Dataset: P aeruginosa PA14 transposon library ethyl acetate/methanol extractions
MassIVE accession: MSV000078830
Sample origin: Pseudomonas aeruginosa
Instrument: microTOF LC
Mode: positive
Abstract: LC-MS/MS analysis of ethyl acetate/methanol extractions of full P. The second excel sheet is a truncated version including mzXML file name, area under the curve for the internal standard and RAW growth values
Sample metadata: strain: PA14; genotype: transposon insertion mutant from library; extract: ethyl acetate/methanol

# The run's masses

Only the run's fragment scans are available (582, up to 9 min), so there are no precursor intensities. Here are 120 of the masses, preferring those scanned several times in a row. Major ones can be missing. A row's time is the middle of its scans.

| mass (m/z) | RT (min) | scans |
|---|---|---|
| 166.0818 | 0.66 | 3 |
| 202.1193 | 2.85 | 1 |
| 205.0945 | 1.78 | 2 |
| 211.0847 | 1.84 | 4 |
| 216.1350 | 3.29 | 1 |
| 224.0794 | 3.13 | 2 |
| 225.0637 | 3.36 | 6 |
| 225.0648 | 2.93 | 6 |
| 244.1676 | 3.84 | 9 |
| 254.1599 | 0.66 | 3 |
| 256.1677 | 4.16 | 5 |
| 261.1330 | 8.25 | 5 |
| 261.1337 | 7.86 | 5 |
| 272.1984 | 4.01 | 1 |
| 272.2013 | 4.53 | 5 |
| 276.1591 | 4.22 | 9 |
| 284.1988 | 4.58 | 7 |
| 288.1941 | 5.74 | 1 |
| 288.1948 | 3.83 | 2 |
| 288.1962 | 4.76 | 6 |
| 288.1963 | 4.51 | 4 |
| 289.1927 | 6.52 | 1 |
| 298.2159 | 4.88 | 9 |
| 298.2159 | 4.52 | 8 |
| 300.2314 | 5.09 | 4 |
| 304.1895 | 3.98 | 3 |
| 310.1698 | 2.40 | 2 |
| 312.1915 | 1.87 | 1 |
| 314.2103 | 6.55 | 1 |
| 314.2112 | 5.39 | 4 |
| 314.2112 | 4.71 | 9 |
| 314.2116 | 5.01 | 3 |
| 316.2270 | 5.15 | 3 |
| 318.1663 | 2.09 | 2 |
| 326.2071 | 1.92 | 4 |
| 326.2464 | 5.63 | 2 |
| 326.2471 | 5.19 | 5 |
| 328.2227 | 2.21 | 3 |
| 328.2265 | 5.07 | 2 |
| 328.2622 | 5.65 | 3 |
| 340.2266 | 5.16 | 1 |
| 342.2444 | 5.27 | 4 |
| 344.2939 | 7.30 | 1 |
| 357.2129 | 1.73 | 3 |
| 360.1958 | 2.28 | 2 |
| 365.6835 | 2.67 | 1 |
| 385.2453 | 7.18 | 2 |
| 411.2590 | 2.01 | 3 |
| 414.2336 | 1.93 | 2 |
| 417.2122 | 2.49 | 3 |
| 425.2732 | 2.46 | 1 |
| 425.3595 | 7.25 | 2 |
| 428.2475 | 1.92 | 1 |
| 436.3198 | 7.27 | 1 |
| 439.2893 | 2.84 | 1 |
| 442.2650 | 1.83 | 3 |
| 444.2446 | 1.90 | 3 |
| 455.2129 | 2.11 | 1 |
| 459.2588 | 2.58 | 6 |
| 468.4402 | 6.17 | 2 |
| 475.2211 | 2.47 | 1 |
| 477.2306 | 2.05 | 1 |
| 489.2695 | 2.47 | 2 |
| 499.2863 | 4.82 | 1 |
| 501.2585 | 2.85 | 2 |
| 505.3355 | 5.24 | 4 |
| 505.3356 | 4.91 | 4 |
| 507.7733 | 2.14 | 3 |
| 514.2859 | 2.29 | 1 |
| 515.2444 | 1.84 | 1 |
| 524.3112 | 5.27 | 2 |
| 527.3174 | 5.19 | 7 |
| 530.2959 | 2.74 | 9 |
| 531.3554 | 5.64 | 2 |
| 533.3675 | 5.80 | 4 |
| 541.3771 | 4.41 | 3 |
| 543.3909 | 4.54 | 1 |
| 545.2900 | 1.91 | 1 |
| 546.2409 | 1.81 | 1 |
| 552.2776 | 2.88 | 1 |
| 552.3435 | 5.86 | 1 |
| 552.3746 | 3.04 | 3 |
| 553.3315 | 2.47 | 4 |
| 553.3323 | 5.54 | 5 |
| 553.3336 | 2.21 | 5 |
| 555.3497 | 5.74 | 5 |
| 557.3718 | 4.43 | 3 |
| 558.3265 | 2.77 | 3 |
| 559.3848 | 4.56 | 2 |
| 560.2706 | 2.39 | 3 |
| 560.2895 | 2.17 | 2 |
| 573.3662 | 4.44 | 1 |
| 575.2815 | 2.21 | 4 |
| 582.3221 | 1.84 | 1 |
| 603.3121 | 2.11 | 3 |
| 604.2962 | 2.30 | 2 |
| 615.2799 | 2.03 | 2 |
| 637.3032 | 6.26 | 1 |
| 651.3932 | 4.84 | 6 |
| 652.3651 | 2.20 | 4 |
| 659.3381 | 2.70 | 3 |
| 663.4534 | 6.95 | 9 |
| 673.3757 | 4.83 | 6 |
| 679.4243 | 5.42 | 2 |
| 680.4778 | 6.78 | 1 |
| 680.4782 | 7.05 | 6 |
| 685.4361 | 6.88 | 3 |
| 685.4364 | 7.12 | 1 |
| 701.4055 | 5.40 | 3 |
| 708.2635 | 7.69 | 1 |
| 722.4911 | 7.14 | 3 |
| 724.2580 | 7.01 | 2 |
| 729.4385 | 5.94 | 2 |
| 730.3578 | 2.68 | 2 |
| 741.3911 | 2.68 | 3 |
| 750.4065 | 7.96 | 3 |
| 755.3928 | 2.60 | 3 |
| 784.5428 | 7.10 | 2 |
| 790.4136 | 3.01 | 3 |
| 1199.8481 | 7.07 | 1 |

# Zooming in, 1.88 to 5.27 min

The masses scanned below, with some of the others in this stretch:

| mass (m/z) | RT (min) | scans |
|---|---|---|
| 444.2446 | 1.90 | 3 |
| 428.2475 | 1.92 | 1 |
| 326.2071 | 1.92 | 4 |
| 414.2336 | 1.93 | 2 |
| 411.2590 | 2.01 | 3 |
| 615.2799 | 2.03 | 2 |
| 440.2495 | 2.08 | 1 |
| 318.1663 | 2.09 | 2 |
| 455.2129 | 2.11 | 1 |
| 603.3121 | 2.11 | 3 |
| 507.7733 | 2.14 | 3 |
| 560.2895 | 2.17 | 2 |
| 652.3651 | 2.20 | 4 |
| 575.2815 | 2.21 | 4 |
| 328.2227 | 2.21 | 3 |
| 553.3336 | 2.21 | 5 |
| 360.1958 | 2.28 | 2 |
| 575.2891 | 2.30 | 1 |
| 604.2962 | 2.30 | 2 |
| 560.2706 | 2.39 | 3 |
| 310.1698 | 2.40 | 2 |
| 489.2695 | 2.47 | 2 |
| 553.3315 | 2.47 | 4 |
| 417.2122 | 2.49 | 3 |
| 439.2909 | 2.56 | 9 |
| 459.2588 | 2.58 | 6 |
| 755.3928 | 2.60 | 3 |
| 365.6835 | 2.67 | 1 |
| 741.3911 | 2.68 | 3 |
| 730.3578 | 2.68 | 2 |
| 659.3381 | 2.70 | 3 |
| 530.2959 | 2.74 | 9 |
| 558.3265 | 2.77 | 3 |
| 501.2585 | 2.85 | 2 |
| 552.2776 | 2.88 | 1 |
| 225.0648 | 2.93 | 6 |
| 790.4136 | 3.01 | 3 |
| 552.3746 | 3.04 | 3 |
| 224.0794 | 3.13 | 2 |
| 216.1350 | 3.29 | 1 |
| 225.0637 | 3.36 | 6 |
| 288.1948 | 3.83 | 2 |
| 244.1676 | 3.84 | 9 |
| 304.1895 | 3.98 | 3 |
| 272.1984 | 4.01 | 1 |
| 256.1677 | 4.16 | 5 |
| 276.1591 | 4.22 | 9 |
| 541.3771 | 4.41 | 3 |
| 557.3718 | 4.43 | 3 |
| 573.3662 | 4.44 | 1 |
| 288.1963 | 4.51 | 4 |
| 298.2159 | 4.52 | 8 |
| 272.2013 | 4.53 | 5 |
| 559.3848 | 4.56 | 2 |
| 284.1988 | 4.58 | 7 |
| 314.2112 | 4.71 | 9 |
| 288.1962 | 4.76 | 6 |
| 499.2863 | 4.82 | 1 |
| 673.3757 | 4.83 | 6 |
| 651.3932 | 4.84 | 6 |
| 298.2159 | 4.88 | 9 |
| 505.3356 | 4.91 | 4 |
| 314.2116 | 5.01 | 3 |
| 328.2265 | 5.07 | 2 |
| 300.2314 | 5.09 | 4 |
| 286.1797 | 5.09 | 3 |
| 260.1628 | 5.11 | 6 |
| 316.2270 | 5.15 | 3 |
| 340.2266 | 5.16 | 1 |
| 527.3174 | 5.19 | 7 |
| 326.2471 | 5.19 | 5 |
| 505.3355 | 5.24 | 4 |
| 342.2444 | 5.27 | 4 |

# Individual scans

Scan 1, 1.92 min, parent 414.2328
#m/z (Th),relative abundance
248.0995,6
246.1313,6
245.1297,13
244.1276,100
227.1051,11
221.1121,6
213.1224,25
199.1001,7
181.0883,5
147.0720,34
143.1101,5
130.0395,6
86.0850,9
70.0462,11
Ion C18H32N5O6+, likely [M+H]+ of C18H31N5O6; structure open. This scan alone may not settle the call.
Peak formulas, by exact mass: 248.0995: C7H14N5O5+; 221.1121: C8H17N2O5+; 213.1224: C10H17N2O3+; 130.0395: C7H4N3+

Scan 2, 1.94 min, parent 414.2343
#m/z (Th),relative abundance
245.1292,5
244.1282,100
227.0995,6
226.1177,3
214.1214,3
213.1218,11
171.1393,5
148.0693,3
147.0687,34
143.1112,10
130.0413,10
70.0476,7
Best ion formula, uncertain: C18H32N5O6+. This scan alone may not settle the call.
Peak formulas, by exact mass: 244.1282: C10H18N3O4+; 227.0995: C5H15N4O6+; 171.1393: C10H19O2+

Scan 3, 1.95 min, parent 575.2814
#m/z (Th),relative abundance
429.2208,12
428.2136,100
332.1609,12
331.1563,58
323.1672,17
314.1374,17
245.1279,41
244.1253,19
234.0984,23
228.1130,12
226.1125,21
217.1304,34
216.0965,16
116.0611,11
[M+H]+ of C27H38N6O8; probably NC(=O)CCC(NC(=O)C1CCCN1C(=O)C1CCCN1C(=O)C(N)Cc1ccccc1)C(=O)NC(CO)C(=O)O or a near isomer. Likely class: Polypeptides. This scan alone may not settle the call.
Peak formulas, by exact mass: 245.1279: C14H17N2O2+; 244.1253: C5H18N5O6+; 228.1130: C13H14N3O+; 226.1125: C5H16N5O5+; 217.1304: C8H17N4O3+

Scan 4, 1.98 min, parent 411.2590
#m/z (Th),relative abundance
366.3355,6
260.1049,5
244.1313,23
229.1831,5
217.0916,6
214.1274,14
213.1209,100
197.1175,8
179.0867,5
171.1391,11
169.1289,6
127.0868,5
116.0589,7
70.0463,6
[M+H]+ of C20H34N4O5; a weak lead is CC(C)C(N)C(=O)NC(C(=O)N1CCCC1C(=O)N1CCCC1C(=O)O)C(C)C or something close to it. Likely class: Polypeptides. This scan alone may not settle the call.
Peak formulas, by exact mass: 244.1313: C10H18N3O4+; 217.0916: C7H13N4O4+; 197.1175: C11H17O3+; 179.0867: C14H11+; 171.1391: C10H19O2+; 127.0868: C6H11N2O+

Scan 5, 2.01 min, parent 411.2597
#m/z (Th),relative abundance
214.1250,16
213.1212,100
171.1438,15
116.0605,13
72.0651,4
[M+H]+ of C20H34N4O5; a weak lead is CC(C)C(N)C(=O)NC(C(=O)N1CCCC1C(=O)N1CCCC1C(=O)O)C(C)C or something close to it. Likely class: Polypeptides. This scan alone may not settle the call.

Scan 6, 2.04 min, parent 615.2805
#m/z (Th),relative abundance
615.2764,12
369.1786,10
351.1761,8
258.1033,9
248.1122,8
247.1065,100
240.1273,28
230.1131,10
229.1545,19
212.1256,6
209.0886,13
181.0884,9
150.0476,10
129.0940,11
Ion C26H43N6O9S+, likely [M+H]+ of C26H42N6O9S; structure open. Likely class: Polypeptides. This scan alone may not settle the call.
Peak formulas, by exact mass: 615.2764: C26H43N6O9S+ precursor; 230.1131: C9H16N3O4+; 229.1545: C11H21N2O3+; 209.0886: C5H13N4O5+
Chance of each structure for C26H42N6O9S [M+H]+: CSCCC(NC(=O)C1CCCN1C(=O)C(CCC(=O)O)NC(=O)C(CCCCN)NC(=O)C1CCC(=O)N1)C(=O)O (in silico), p=19%; something else, p=81%

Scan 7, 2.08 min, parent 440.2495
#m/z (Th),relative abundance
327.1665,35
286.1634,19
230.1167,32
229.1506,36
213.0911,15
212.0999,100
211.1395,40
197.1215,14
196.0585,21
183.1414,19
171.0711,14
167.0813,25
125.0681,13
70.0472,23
Ion C20H34N5O6+, likely [M+H]+ of C20H33N5O6; structure open. This scan alone may not settle the call.
Peak formulas, by exact mass: 286.1634: C14H24NO5+; 230.1167: C14H16NO2+; 213.0911: C14H13O2+; 211.1395: C6H19N4O4+; 167.0813: C8H11N2O2+
Chance of each structure for C20H33N5O6 [M+H]+: CCC(C)C(N)C(=O)N1CCCC1C(=O)NC(CC(N)=O)C(=O)N1CCCC1C(=O)O (in silico), p=5%; CC(C)CC(N)C(=O)N1CCCC1C(=O)NC(CC(N)=O)C(=O)N1CCCC1C(=O)O (in silico), p=5%; something else, p=90%

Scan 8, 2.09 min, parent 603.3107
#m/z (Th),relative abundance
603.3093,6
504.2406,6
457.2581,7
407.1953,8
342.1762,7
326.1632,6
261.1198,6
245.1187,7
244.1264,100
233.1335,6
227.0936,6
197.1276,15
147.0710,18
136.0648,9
[M+H]+ of C29H42N6O8; a weak lead is CC(C)C(N)C(=O)N1CCCC1C(=O)NC(Cc1ccc(O)cc1)C(=O)N1CCCC1C(=O)NC(CCC(N)=O)C(=O)O or something close to it. This scan alone may not settle the call.
Peak formulas, by exact mass: 603.3093: C29H43N6O8+ precursor; 504.2406: C24H34N5O7+ loss of C5H9NO; 342.1762: C14H24N5O5+; 261.1198: C9H17N4O5+; 197.1276: C10H17N2O2+

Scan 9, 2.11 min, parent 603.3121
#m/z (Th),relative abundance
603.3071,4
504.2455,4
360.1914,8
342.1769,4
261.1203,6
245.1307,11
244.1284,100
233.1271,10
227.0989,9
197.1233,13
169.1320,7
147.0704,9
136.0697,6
[M+H]+ of C29H42N6O8; a weak lead is CC(C)C(N)C(=O)N1CCCC1C(=O)NC(Cc1ccc(O)cc1)C(=O)N1CCCC1C(=O)NC(CCC(N)=O)C(=O)O or something close to it. This scan alone may not settle the call.
Peak formulas, by exact mass: 603.3071: C29H43N6O8+ precursor; 504.2455: C24H34N5O7+ loss of C5H9NO; 244.1284: C10H18N3O4+; 227.0989: C5H15N4O6+; 197.1233: C5H17N4O4+

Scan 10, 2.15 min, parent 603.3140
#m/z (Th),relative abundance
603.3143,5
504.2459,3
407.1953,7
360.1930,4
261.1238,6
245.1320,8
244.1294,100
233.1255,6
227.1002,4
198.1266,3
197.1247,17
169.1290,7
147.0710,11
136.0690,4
[M+H]+ of C29H42N6O8; probably CC(C)C(N)C(=O)N1CCCC1C(=O)NC(Cc1ccc(O)cc1)C(=O)N1CCCC1C(=O)NC(CCC(N)=O)C(=O)O or a near isomer. Likely class: Polypeptides.
Peak formulas, by exact mass: 603.3143: C29H43N6O8+ precursor; 261.1238: C14H17N2O3+; 244.1294: C10H18N3O4+; 233.1255: C8H17N4O4+; 197.1247: C5H17N4O4+

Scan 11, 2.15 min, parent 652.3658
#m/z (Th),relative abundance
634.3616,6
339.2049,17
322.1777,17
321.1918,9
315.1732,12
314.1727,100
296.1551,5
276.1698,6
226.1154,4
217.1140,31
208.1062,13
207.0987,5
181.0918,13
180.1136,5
Ion C30H50N7O9+, likely [M+H]+ of C30H49N7O9; structure open. Likely class: Polypeptides.
Peak formulas, by exact mass: 634.3616: C30H48N7O8+ loss of H2O; 296.1551: C9H22N5O6+; 226.1154: C5H16N5O5+; 180.1136: C9H14N3O+
Chance of each structure for C30H49N7O9 [M+H]+: CC(C)CC(NC(=O)C1CCCN1C(=O)C(N)CCC(N)=O)C(=O)N1CCCC1C(=O)N1CCCC1C(=O)NC(C(=O)O)C(C)O (in silico), p=13%; something else, p=87%

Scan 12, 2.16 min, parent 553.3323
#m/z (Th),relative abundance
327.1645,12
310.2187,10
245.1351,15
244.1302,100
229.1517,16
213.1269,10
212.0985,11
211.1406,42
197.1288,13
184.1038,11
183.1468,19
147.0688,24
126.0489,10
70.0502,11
Ion C26H45N6O7+, likely [M+H]+ of C26H44N6O7; structure open. This scan alone may not settle the call.
Peak formulas, by exact mass: 244.1302: C10H18N3O4+; 213.1269: C15H17O+; 211.1406: C6H19N4O4+; 197.1288: C10H17N2O2+

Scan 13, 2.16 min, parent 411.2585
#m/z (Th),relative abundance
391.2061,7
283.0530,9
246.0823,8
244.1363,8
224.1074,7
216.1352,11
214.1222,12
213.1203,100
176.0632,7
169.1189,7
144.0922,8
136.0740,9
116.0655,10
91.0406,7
Best ion formula, uncertain: C20H35N4O5+. This scan alone may not settle the call.
Peak formulas, by exact mass: 224.1074: C15H14NO+; 216.1352: C9H18N3O3+; 213.1203: C5H17N4O5+; 91.0406: C3H7O3+
Chance of each structure for C20H34N4O5 [M+H]+: CC(C)C(N)C(=O)NC(C(=O)N1CCCC1C(=O)N1CCCC1C(=O)O)C(C)C, p=31%; something else, p=69%

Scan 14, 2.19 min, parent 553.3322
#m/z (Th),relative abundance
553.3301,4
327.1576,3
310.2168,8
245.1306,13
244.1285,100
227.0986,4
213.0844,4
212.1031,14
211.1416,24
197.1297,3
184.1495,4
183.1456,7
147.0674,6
[M+H]+ of C26H44N6O7; a weak lead is CC(C)CC(N)C(=O)N1CCCC1C(=O)NC(C(=O)N1CCCC1C(=O)NC(CCC(N)=O)C(=O)O)C(C)C or something close to it.
Peak formulas, by exact mass: 553.3301: C26H45N6O7+ precursor; 310.2168: C21H28NO+; 244.1285: C10H18N3O4+; 227.0986: C5H15N4O6+; 212.1031: C9H14N3O3+; 147.0674: C7H7N4+
Chance of each structure for C26H44N6O7 [M+H]+: CC(C)CC(N)C(=O)N1CCCC1C(=O)NC(C(=O)N1CCCC1C(=O)NC(CCC(N)=O)C(=O)O)C(C)C, p=43%; CCC(C)C(N)C(=O)N1CCCC1C(=O)NC(C(=O)N1CCCC1C(=O)NC(CCC(N)=O)C(=O)O)C(C)C (in silico), p=7%; something else, p=50%

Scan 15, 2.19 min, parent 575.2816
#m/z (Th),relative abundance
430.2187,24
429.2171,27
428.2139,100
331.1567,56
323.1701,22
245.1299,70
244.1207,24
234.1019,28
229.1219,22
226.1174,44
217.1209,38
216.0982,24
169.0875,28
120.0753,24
[M+H]+ of C27H38N6O8; probably NC(=O)CCC(NC(=O)C1CCCN1C(=O)C1CCCN1C(=O)C(N)Cc1ccccc1)C(=O)NC(CO)C(=O)O or a near isomer. Likely class: Polypeptides. This scan alone may not settle the call.
Peak formulas, by exact mass: 234.1019: C15H12N3+; 226.1174: C10H16N3O3+; 216.0982: C8H14N3O4+; 169.0875: C9H13O3+

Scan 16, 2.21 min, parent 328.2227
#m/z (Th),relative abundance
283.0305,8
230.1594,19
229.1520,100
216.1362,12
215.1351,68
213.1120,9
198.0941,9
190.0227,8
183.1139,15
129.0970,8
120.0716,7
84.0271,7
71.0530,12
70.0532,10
Ion C16H30N3O4+, likely [M+H]+ of C16H29N3O4; structure open. This scan alone may not settle the call.
Peak formulas, by exact mass: 229.1520: C11H21N2O3+ loss of C5H9NO; 213.1120: C11H17O4+; 183.1139: C9H15N2O2+
Chance of each structure for C16H29N3O4 [M+H]+: Diprotin B, CC(C)CC(NC(=O)C1CCCN1C(=O)C(N)C(C)C)C(=O)O, p=17%; CCC(C)C(NC(=O)C1CCCN1C(=O)C(N)C(C)C)C(=O)O, p=11%; Ile-Pro-Val, CCC(C)C(N)C(=O)N1CCCC1C(=O)NC(C(=O)O)C(C)C, p=9%; something else, p=63%

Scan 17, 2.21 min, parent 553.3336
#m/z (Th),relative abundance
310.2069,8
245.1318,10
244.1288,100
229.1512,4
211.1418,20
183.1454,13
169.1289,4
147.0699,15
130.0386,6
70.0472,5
[M+H]+ of C26H44N6O7; a weak lead is CC(C)CC(N)C(=O)N1CCCC1C(=O)NC(C(=O)N1CCCC1C(=O)NC(CCC(N)=O)C(=O)O)C(C)C or something close to it.
Peak formulas, by exact mass: 310.2069: C11H28N5O5+; 244.1288: C10H18N3O4+; 130.0386: C7H4N3+

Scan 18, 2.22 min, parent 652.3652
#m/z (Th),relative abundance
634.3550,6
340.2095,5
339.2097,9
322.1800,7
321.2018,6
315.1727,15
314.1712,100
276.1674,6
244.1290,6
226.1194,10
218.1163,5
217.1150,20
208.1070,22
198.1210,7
Ion C30H50N7O9+, likely [M+H]+ of C30H49N7O9; structure open. This scan alone may not settle the call.
Peak formulas, by exact mass: 634.3550: C30H48N7O8+ loss of H2O; 226.1194: C10H16N3O3+; 208.1070: C10H14N3O2+
Chance of each structure for C30H49N7O9 [M+H]+: CC(C)CC(NC(=O)C1CCCN1C(=O)C(N)CCC(N)=O)C(=O)N1CCCC1C(=O)N1CCCC1C(=O)NC(C(=O)O)C(C)O (in silico), p=11%; something else, p=89%

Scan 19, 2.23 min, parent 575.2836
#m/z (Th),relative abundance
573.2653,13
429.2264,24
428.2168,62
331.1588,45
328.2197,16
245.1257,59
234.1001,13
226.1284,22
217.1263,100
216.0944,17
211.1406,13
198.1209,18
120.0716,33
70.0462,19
Composition C27H39N6O8+; not identified further. Likely class: Polypeptides. This scan alone may not settle the call.
Peak formulas, by exact mass: 211.1406: C6H19N4O4+

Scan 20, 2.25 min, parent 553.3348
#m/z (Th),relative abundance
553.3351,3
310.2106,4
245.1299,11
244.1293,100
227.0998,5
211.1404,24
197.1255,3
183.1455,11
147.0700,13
[M+H]+ of C26H44N6O7; a weak lead is CC(C)CC(N)C(=O)N1CCCC1C(=O)NC(C(=O)N1CCCC1C(=O)NC(CCC(N)=O)C(=O)O)C(C)C or something close to it.
Peak formulas, by exact mass: 553.3351: C26H45N6O7+ precursor; 244.1293: C10H18N3O4+; 227.0998: C5H15N4O6+; 211.1404: C6H19N4O4+

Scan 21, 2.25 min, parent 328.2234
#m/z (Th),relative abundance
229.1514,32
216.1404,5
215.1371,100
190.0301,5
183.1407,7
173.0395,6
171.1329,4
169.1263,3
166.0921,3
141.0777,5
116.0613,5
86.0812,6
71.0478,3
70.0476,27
Best ion formula, uncertain: C16H30N3O4+. This scan alone may not settle the call.
Peak formulas, by exact mass: 215.1371: C10H19N2O3+
Chance of each structure for C16H29N3O4 [M+H]+: Ile-Pro-Val, CCC(C)C(N)C(=O)N1CCCC1C(=O)NC(C(=O)O)C(C)C, p=15%; Leu-Pro-Val, CC(C)CC(N)C(=O)N1CCCC1C(=O)NC(C(=O)O)C(C)C, p=5%; CCC(C)C(NC(=O)C1CCCN1C(=O)C(N)C(C)C)C(=O)O, p=4%; something else, p=76%

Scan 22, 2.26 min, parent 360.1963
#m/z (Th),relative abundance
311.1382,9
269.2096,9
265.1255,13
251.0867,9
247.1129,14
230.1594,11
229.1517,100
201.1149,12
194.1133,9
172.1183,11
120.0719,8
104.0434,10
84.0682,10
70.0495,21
Best ion formula, uncertain: C16H30N3O4S+. This scan alone may not settle the call.
Peak formulas, by exact mass: 265.1255: C15H21O2S+; 230.1594: C12H24NOS+; 194.1133: C6H16N3O4+
Chance of each structure for C16H29N3O4S [M+H]+: Met-Pro-Ile, CCC(C)C(NC(=O)C1CCCN1C(=O)C(N)CCSC)C(=O)O, p=25%; Met-Pro-Leu, CSCCC(N)C(=O)N1CCCC1C(=O)NC(CC(C)C)C(=O)O, p=6%; something else, p=69%

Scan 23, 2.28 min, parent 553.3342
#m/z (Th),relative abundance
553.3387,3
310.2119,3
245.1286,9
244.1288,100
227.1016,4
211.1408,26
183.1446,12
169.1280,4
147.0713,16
[M+H]+ of C26H44N6O7; a weak lead is CC(C)CC(N)C(=O)N1CCCC1C(=O)NC(C(=O)N1CCCC1C(=O)NC(CCC(N)=O)C(=O)O)C(C)C or something close to it.
Peak formulas, by exact mass: 553.3387: C26H45N6O7+ precursor; 245.1286: C14H17N2O2+; 244.1288: C10H18N3O4+; 211.1408: C6H19N4O4+

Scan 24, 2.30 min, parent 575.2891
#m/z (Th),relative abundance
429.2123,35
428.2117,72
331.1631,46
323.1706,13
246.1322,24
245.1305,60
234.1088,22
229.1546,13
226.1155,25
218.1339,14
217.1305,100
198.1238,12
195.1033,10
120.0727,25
[M+H]+ of C27H38N6O8; a weak lead is NC(=O)CCC(NC(=O)C1CCCN1C(=O)C1CCCN1C(=O)C(N)Cc1ccccc1)C(=O)NC(CO)C(=O)O or something close to it. Likely class: Polypeptides. This scan alone may not settle the call.
Peak formulas, by exact mass: 234.1088: C8H16N3O5+; 229.1546: C11H21N2O3+; 226.1155: C5H16N5O5+; 217.1305: C8H17N4O3+; 198.1238: C9H16N3O2+; 195.1033: C11H15O3+

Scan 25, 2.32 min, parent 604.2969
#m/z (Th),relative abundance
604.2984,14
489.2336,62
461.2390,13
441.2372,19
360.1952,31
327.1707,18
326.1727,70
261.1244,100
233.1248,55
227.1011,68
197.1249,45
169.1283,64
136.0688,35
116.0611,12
[M+H]+ of C29H41N5O9; probably beta-casochemotide-1, CC(C)C(NC(=O)C1CCCN1C(=O)C(N)Cc1ccc(O)cc1)C(=O)NC(CCC(=O)O)C(=O)N1CCCC1C(=O)O or a near isomer. Likely class: Polypeptides.
Peak formulas, by exact mass: 604.2984: C29H42N5O9+ precursor; 489.2336: C24H33N4O7+; 233.1248: C8H17N4O4+; 197.1249: C5H17N4O4+

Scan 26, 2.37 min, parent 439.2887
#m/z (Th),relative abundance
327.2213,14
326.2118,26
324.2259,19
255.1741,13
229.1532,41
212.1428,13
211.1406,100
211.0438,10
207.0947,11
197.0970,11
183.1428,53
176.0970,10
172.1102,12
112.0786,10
Best ion formula, uncertain: C22H39N4O5+. This scan alone may not settle the call.
Peak formulas, by exact mass: 327.2213: C19H27N4O+; 326.2118: C21H28NO2+; 324.2259: C17H30N3O3+; 229.1532: C11H21N2O3+; 211.1406: C6H19N4O4+; 211.0438: C7H7N4O4+; 197.0970: C14H13O+; 172.1102: C12H14N+
Chance of each structure for C22H38N4O5 [M+H]+: CCC(C)C(N)C(=O)N1CCCC1C(=O)NC(CC(C)C)C(=O)N1CCCC1C(=O)O (in silico), p=5%; CC(C)CC(N)C(=O)N1CCCC1C(=O)NC(CC(C)C)C(=O)N1CCCC1C(=O)O (in silico), p=4%; CCC(C)C(NC(=O)C1CCCN1C(=O)C(N)CC(C)C)C(=O)N1CCCC1C(=O)O (in silico), p=3%; something else, p=88%

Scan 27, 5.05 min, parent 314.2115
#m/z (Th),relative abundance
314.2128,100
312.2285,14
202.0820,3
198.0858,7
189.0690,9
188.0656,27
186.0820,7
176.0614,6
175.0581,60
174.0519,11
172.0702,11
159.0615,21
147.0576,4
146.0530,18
Best ion formula, uncertain: C20H28NO2+. Some main peaks are unassigned, so the spectrum may be mixed.

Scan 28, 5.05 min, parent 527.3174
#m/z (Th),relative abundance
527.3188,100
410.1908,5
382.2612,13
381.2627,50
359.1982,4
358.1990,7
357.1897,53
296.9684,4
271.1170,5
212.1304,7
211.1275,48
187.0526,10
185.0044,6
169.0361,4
[M+Na]+ of C26H48O9; probably Rha-C10-C10, CCCCCCCC(CC(=O)O)OC(=O)CC(CCCCCCC)OC1OC(C)C(O)C(O)C1O or a near isomer. Likely class: Fatty Acyls.
Peak formulas, by exact mass: 185.0044: C5H6NaO6+; 169.0361: C4H9O7+

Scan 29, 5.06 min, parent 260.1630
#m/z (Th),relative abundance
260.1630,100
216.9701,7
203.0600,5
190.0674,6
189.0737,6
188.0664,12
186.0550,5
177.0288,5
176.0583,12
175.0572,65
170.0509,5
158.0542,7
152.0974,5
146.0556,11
Best ion formula, uncertain: C16H22NO2+.

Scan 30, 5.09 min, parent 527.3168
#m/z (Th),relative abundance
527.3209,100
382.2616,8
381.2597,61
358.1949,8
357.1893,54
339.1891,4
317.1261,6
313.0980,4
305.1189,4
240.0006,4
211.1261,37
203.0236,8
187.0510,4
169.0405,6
[M+Na]+ of C26H48O9; probably Rha-C10-C10, CCCCCCCC(CC(=O)O)OC(=O)CC(CCCCCCC)OC1OC(C)C(O)C(O)C1O or a near isomer. Likely class: Fatty Acyls.
Peak formulas, by exact mass: 527.3209: C26H48NaO9+ precursor; 381.2597: C20H38NaO5+; 317.1261: C14H21O8+; 305.1189: C11H22NaO8+

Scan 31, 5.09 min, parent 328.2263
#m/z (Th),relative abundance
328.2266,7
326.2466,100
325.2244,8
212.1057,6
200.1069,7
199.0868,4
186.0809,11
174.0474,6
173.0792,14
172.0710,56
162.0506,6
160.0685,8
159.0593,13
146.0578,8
Best ion formula, uncertain: C21H30NO2+. This scan alone may not settle the call. Some main peaks are unassigned, so the spectrum may be mixed.

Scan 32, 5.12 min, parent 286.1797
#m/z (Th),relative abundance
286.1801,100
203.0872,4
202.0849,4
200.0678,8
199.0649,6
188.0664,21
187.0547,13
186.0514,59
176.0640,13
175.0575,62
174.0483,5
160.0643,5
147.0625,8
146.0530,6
Best ion formula, uncertain: C18H24NO2+. This scan alone may not settle the call. Some main peaks are unassigned, so the spectrum may be mixed.

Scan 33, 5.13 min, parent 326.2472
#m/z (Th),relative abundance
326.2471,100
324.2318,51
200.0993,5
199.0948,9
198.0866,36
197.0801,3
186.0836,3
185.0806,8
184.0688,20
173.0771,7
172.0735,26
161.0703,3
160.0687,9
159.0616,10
Best ion formula, uncertain: C22H32NO+. This scan alone may not settle the call.

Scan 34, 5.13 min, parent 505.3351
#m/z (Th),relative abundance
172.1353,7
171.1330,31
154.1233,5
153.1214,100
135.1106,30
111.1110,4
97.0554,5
Comes out with scan 28, and together they fit one molecule, C26H48O9, as [M+Na]+ there and [M+H]+ here. That would make the ion C26H49O9+.

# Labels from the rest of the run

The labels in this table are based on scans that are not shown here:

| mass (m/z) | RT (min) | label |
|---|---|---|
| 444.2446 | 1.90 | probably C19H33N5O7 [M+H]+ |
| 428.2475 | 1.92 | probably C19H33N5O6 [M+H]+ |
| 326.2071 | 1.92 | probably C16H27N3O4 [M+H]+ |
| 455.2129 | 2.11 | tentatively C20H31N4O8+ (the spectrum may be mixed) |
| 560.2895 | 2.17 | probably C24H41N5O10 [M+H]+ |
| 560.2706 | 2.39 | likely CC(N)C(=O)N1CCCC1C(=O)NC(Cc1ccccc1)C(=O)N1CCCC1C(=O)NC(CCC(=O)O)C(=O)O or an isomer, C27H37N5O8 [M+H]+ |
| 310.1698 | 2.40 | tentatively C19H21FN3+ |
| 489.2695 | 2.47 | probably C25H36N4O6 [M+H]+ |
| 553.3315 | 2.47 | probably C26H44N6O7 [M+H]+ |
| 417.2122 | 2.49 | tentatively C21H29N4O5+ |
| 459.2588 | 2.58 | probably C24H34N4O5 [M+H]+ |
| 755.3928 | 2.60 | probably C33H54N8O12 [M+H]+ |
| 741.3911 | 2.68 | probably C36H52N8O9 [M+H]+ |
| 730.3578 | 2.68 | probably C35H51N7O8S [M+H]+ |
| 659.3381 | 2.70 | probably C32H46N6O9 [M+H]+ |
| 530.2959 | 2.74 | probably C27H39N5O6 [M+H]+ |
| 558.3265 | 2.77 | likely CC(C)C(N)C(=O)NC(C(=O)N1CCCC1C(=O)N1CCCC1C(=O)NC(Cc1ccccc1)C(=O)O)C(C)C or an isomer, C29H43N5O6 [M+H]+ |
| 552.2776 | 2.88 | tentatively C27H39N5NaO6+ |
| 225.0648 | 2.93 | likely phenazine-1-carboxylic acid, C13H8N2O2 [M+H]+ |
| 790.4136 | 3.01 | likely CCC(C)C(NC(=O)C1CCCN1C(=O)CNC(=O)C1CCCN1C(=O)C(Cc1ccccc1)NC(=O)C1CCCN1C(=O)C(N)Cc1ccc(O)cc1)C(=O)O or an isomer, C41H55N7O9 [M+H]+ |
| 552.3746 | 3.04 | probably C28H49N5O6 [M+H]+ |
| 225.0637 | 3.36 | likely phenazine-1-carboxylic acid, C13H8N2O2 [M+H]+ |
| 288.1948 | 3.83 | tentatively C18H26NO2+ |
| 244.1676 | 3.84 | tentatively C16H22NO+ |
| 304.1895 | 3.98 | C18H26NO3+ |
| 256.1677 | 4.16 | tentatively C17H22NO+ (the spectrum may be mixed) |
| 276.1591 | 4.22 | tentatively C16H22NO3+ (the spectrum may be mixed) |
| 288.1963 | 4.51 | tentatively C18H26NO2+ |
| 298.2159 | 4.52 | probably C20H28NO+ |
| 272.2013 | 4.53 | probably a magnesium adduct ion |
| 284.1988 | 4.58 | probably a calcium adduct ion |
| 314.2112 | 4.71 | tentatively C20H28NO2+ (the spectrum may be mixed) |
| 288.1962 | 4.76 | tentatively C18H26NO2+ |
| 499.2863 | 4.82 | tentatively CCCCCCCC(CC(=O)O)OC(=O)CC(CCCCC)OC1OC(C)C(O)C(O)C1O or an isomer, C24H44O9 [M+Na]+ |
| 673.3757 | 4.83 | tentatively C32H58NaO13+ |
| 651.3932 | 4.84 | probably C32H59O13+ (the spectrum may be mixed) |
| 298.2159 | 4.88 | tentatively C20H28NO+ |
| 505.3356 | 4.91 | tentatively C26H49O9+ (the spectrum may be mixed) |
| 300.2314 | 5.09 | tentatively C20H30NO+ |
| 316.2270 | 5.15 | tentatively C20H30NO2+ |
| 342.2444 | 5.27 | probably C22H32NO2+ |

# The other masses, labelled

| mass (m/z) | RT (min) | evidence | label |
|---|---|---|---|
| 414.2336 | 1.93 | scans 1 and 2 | probably C18H31N5O6 [M+H]+ |
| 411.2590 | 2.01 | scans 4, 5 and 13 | tentatively CC(C)C(N)C(=O)NC(C(=O)N1CCCC1C(=O)N1CCCC1C(=O)O)C(C)C or an isomer, C20H34N4O5 [M+H]+ |
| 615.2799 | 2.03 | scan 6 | probably C26H42N6O9S [M+H]+ |
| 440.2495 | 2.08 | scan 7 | probably C20H33N5O6 [M+H]+ |
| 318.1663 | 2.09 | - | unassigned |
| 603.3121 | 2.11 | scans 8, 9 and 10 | likely CC(C)C(N)C(=O)N1CCCC1C(=O)NC(Cc1ccc(O)cc1)C(=O)N1CCCC1C(=O)NC(CCC(N)=O)C(=O)O or an isomer, C29H42N6O8 [M+H]+ |
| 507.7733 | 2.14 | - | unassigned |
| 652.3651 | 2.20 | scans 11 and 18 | probably C30H49N7O9 [M+H]+ |
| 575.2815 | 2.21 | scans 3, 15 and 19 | likely NC(=O)CCC(NC(=O)C1CCCN1C(=O)C1CCCN1C(=O)C(N)Cc1ccccc1)C(=O)NC(CO)C(=O)O or an isomer, C27H38N6O8 [M+H]+ |
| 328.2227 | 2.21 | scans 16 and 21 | probably C16H29N3O4 [M+H]+ |
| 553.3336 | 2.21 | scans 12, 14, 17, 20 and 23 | tentatively CC(C)CC(N)C(=O)N1CCCC1C(=O)NC(C(=O)N1CCCC1C(=O)NC(CCC(N)=O)C(=O)O)C(C)C or an isomer, C26H44N6O7 [M+H]+ |
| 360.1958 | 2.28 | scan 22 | tentatively C16H30N3O4S+ |
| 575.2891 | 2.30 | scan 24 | tentatively NC(=O)CCC(NC(=O)C1CCCN1C(=O)C1CCCN1C(=O)C(N)Cc1ccccc1)C(=O)NC(CO)C(=O)O or an isomer, C27H38N6O8 [M+H]+ |
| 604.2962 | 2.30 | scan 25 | likely beta-casochemotide-1 or an isomer, C29H41N5O9 [M+H]+ |
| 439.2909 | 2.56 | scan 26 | tentatively C22H39N4O5+ |
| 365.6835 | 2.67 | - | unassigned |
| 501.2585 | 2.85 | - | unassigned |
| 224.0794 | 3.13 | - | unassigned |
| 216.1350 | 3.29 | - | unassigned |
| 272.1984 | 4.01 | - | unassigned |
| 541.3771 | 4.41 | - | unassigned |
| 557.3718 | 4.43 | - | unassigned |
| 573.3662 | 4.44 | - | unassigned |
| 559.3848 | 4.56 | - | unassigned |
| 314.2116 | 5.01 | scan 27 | tentatively C20H28NO2+ (the spectrum may be mixed) |
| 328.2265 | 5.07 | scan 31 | tentatively C21H30NO2+ (the spectrum may be mixed) |
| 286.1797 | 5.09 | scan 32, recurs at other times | tentatively C18H24NO2+ (the spectrum may be mixed) (perhaps background, or a peak's tail) |
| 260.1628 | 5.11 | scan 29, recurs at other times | tentatively C16H22NO2+ (perhaps background, or a peak's tail) |
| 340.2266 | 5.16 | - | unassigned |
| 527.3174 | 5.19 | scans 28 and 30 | likely Rha-C10-C10 or an isomer, C26H48O9 [M+Na]+ |
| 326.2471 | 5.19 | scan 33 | tentatively C22H32NO+ |
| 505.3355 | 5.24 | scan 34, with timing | probably [M+H]+ of the molecule that gives 527.3174 (likely Rha-C10-C10 or an isomer) |

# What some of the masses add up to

- At 5.19 min, 2 masses probably come from one molecule, likely Rha-C10-C10 or an isomer (C26H48O9): 527.3174 [M+Na]+ and 505.3355 [M+H]+.